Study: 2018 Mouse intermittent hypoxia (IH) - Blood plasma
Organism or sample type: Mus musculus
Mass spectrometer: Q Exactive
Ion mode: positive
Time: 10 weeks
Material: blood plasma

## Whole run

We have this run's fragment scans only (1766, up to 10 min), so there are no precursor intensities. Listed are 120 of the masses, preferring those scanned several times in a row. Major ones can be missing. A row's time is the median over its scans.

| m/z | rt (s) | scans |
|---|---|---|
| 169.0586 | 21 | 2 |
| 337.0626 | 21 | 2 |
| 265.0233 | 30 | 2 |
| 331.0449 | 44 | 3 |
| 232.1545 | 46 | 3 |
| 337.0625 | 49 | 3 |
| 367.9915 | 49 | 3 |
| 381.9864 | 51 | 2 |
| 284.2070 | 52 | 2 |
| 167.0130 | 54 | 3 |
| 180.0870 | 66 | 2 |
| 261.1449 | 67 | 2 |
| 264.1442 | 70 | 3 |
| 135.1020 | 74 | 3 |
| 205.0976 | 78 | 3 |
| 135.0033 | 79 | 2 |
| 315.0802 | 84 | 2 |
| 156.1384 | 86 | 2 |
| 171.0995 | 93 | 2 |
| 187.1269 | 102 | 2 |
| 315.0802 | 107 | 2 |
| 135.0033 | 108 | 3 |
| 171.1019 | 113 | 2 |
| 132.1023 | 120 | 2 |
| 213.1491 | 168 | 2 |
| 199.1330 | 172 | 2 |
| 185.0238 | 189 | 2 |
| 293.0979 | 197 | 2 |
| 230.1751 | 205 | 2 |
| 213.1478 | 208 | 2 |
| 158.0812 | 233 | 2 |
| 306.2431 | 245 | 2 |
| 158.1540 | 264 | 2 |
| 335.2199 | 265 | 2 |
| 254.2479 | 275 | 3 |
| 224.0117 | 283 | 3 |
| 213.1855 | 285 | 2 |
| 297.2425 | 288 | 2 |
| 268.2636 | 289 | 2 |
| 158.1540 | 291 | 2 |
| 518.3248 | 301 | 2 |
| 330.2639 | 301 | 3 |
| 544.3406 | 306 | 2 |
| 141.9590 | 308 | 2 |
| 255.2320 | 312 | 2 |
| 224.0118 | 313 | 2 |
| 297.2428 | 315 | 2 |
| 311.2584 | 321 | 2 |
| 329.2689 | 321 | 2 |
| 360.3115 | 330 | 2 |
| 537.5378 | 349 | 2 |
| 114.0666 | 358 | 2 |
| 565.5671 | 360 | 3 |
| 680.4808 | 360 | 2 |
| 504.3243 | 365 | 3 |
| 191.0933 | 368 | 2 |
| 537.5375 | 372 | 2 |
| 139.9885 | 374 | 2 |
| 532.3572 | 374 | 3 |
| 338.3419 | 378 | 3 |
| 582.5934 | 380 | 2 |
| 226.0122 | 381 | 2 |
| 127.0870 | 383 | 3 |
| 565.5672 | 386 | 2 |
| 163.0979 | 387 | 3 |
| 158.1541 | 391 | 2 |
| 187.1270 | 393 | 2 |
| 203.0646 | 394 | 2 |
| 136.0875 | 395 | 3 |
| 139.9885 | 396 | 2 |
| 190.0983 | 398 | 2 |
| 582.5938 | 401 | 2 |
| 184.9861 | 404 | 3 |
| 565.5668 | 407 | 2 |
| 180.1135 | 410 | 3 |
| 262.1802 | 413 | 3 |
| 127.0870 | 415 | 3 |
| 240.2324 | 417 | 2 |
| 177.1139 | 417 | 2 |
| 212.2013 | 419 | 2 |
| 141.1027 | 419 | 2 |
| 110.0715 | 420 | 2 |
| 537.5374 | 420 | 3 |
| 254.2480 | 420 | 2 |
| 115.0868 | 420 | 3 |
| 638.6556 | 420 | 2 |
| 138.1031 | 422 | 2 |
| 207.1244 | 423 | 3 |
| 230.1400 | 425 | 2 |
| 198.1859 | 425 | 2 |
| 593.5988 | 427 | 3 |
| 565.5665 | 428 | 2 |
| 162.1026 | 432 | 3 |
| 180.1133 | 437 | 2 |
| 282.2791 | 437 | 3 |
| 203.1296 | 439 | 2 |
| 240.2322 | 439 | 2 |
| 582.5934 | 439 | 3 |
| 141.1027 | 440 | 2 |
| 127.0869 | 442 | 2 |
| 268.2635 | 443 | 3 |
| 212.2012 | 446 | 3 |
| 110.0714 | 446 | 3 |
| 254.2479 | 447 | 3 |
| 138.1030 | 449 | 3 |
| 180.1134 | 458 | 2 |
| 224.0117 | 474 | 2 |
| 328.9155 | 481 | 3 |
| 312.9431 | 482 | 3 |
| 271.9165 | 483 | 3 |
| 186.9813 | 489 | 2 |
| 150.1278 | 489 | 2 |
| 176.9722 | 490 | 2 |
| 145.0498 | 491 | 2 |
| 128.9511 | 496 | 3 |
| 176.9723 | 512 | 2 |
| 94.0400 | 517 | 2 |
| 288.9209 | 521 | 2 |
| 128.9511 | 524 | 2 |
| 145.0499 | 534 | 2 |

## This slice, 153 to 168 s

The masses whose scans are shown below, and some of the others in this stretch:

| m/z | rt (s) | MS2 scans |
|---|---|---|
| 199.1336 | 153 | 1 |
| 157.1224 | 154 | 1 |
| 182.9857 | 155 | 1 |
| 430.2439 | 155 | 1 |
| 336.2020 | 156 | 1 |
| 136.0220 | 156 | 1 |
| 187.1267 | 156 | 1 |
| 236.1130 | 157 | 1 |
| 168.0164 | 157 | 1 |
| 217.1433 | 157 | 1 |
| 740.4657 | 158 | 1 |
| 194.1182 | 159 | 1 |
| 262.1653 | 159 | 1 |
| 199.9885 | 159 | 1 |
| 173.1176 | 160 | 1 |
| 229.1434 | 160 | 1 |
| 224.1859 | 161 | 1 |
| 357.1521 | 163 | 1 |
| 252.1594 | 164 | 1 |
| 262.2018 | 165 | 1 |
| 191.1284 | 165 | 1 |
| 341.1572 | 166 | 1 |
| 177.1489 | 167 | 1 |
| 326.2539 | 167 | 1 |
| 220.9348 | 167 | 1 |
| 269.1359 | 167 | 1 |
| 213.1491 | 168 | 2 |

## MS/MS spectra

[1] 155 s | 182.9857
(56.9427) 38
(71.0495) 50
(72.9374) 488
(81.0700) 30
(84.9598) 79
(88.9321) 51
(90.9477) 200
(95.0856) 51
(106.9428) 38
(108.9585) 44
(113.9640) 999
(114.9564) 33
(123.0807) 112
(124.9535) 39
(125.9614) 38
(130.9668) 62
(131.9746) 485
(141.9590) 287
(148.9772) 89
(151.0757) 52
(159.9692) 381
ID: Reads as inorganic or metal-containing ion. Estimated probability 0.80.

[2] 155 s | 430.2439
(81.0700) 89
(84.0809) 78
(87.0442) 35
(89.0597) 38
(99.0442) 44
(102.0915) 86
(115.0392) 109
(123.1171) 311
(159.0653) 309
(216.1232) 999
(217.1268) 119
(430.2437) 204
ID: [M+H]+ of C21H35NO8, probably COC(=O)CCC(=O)OCCN1C(C)(C)CC(OC(=O)CCC(=O)OC)CC1(C)C. Estimated probability 0.78.
Fragment ions:
  430.2437 = C21H36NO8+ precursor
  216.1232 = C10H18NO4+
  159.0653 = C7H11O4+ (*CCOC(=O)CCC(=O)OC)
  123.1171 = C9H15+
  115.0392 = C5H7O3+ (*C(=O)CCC(=O)OC)
  102.0915 = C5H12NO+
  99.0442 = C5H7O2+
  84.0809 = C5H10N+ tetrahydropyridinium (piperidine type)
  81.0700 = C6H9+
Structure candidates for C21H35NO8 [M+H]+, most likely first:
  COC(=O)CCC(=O)OCCN1C(C)(C)CC(OC(=O)CCC(=O)OC)CC1(C)C, p=78%
  none of these, p=22%

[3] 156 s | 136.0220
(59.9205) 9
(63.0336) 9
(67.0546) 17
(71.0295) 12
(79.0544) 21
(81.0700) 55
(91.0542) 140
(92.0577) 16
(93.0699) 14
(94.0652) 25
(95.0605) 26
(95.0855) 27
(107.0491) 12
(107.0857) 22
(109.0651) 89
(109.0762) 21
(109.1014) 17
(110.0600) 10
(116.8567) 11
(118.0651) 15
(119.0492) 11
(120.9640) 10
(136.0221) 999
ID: Best ion formula, uncertain: C7H6NS+. This spectrum alone may not be enough to confirm it.

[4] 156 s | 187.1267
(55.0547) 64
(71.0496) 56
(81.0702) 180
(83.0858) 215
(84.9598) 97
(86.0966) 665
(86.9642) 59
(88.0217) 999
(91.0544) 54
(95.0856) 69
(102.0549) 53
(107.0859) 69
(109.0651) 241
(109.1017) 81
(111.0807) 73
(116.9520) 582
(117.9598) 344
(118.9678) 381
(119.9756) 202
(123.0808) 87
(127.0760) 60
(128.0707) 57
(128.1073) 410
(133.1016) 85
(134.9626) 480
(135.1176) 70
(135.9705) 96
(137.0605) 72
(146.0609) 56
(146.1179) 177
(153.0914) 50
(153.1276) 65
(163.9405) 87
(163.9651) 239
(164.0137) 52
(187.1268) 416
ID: Best ion formula, uncertain: C9H19N2S+. This spectrum alone may not be enough to confirm it. Some main peaks are unassigned, so the spectrum may be mixed.

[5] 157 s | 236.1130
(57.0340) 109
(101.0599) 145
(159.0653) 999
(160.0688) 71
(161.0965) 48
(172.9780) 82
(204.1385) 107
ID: Tentatively triacetin, CC(=O)OCC(COC(C)=O)OC(C)=O (C9H14O6, [M+NH4]+). Estimated probability 0.53.
Fragment ions:
  159.0653 = C7H11O4+
  101.0599 = C5H9O2+
  57.0340 = C3H5O+
Structure candidates for C9H14O6 [M+NH4]+, most likely first:
  triacetin, CC(=O)OCC(COC(C)=O)OC(C)=O, p=53%
  none of these, p=47%

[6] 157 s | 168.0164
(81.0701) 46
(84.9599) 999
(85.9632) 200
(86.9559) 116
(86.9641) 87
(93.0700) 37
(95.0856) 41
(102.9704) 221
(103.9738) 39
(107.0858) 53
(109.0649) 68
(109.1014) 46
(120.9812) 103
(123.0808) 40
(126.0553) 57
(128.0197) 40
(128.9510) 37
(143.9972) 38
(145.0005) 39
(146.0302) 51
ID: Reads as inorganic or metal-containing ion. This scan alone may not settle the call. Estimated probability 0.78.

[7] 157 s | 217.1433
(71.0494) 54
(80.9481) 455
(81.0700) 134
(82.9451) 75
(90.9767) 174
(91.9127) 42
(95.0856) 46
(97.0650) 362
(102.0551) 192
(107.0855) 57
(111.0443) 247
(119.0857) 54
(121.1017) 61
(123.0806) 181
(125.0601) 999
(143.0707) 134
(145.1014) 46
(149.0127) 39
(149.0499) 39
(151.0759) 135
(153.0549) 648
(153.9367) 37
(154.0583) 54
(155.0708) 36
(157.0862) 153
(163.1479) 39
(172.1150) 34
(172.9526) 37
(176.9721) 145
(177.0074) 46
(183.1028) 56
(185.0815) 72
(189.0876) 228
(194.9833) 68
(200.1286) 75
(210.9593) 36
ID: Ion C11H21O4+, likely [M+H]+ of C11H20O4; structure open. Some main peaks are unassigned, so the spectrum may be mixed.

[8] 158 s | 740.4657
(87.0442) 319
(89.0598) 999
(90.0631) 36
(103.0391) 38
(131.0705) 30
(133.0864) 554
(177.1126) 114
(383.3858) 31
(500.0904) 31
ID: [M+NH4]+ of C32H66O17, probably HO-PEG16-OH, OCCOCCOCCOCCOCCOCCOCCOCCOCCOCCOCCOCCOCCOCCOCCOCCO. Estimated probability 0.83. Class: Organooxygen compounds.
Fragment ions:
  177.1126 = C8H17O4+ (*CCOCCOCCOCCO)
  133.0864 = C6H13O3+ (*CCOCCOCCO)
  89.0598 = C4H9O2+ (*CCOCCO)
  87.0442 = C4H7O2+
Structure candidates for C32H66O17 [M+NH4]+, most likely first:
  HO-PEG16-OH, OCCOCCOCCOCCOCCOCCOCCOCCOCCOCCOCCOCCOCCOCCOCCOCCO, p=83%
  none of these, p=17%

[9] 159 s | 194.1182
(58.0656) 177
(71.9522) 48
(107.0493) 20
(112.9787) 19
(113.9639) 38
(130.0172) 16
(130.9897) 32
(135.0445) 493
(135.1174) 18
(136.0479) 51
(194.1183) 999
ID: Ion C11H16NO2+, likely [M]+ of C11H16NO2; structure open. Estimated probability 0.84.
Fragment ions:
  194.1183 = C11H16NO2+ precursor
  135.0445 = C8H7O2+
  107.0493 = C7H7O+
  58.0656 = C3H8N+
Structure candidates for C11H16NO2 [M]+, most likely first:
  (4-carboxyphenyl)methyl-trimethylazanium, C[N+](C)(C)Cc1ccc(C(=O)O)cc1, p=53%
  (3-carboxyphenyl)methyl-trimethylazanium, C[N+](C)(C)Cc1cccc(C(=O)O)c1, p=6%
  none of these, p=41%

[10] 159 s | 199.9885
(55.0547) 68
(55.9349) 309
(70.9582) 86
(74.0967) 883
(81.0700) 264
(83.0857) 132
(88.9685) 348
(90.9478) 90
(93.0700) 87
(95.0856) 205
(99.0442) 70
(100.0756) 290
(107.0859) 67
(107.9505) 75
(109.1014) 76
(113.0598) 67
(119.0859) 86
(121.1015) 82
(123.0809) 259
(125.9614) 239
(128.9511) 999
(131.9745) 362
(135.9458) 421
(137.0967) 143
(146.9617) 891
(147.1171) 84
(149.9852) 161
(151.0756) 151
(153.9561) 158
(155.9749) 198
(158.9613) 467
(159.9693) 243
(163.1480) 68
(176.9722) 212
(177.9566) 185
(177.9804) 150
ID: Reads as inorganic or metal-containing ion. Estimated probability 0.80.

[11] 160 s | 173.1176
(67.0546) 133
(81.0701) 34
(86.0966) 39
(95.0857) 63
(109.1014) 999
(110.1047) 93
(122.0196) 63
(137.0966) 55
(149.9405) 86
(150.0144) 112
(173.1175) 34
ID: Ion C9H17O3+, likely [M+H]+ of C9H16O3; structure open. Estimated probability 0.86.
Fragment ions:
  173.1175 = C9H17O3+ precursor
  137.0966 = C9H13O+
  109.1014 = C8H13+
  95.0857 = C7H11+
  67.0546 = C5H7+

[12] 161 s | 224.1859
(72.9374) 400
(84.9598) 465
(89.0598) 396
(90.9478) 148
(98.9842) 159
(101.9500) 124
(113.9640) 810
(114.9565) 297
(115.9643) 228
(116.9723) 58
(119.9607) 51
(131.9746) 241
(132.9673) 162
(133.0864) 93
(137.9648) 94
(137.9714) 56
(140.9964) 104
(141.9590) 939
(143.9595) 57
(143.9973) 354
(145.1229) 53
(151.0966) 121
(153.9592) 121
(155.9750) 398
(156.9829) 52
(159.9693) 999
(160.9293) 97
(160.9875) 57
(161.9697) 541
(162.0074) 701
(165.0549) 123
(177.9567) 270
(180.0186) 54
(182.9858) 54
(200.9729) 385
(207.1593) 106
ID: Best ion formula, uncertain: C10H26NO4+. This spectrum alone may not be enough to confirm it. Some main peaks are unassigned, so the spectrum may be mixed.

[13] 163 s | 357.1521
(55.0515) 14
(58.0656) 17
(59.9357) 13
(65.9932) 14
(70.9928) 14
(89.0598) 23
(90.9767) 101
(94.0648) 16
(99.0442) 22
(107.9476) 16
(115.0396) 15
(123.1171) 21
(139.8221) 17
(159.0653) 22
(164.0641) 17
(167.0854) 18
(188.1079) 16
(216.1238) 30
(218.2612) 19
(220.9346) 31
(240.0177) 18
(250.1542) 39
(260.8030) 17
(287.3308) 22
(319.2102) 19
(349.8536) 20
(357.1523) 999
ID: Best ion formula, uncertain: C15H26NaO8+. This ion alone may not settle the call.

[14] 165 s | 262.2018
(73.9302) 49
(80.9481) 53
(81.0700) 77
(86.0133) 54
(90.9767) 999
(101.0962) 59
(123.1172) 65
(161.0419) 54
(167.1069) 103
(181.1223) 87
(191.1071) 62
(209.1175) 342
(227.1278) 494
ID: Best ion formula, uncertain: C13H28NO4+. This spectrum alone may not be enough to confirm it. Some main peaks are unassigned, so the spectrum may be mixed.

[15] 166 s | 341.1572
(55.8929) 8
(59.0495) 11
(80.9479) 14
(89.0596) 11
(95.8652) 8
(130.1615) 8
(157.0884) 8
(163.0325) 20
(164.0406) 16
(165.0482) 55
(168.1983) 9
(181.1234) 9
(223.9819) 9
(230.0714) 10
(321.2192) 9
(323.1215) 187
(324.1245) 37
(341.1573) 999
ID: Best ion formula, uncertain: C15H26NaO7+. This ion alone may not settle the call.

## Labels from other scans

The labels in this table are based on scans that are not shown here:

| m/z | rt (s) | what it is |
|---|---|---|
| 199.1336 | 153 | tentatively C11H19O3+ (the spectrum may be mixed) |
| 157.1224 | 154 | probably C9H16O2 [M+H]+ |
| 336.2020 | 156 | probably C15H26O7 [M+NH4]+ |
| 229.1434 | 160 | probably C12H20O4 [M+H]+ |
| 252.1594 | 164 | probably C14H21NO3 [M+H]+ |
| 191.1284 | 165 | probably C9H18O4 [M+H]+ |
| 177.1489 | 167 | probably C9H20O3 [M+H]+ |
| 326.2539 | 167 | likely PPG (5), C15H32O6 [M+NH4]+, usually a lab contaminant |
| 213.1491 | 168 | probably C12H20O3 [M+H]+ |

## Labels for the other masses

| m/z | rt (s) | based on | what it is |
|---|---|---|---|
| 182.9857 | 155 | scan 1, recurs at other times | probably an inorganic or metal-containing ion (perhaps background, or a peak's tail) |
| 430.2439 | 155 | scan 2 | likely COC(=O)CCC(=O)OCCN1C(C)(C)CC(OC(=O)CCC(=O)OC)CC1(C)C, C21H35NO8 [M+H]+, usually a lab contaminant |
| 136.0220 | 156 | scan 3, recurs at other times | tentatively C7H6NS+ (perhaps background, or a peak's tail) |
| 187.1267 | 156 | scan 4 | tentatively C9H19N2S+ (the spectrum may be mixed) |
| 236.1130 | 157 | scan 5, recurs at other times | tentatively triacetin, C9H14O6 [M+NH4]+ (perhaps background, or a peak's tail) |
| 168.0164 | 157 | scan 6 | probably an inorganic or metal-containing ion |
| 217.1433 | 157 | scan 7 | probably C11H20O4 [M+H]+ (the spectrum may be mixed) |
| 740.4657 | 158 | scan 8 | likely HO-PEG16-OH, C32H66O17 [M+NH4]+, usually a lab contaminant |
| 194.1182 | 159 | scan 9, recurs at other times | probably C11H16NO2 [M]+ (perhaps background, or a peak's tail) |
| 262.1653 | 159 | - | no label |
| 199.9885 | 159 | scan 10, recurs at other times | probably an inorganic or metal-containing ion (perhaps background, or a peak's tail) |
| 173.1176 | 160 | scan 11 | probably C9H16O3 [M+H]+ |
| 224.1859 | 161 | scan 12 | tentatively C10H26NO4+ (the spectrum may be mixed) |
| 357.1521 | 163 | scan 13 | tentatively C15H26NaO8+ |
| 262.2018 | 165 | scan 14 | tentatively C13H28NO4+ (the spectrum may be mixed) |
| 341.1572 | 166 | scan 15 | tentatively C15H26NaO7+ |
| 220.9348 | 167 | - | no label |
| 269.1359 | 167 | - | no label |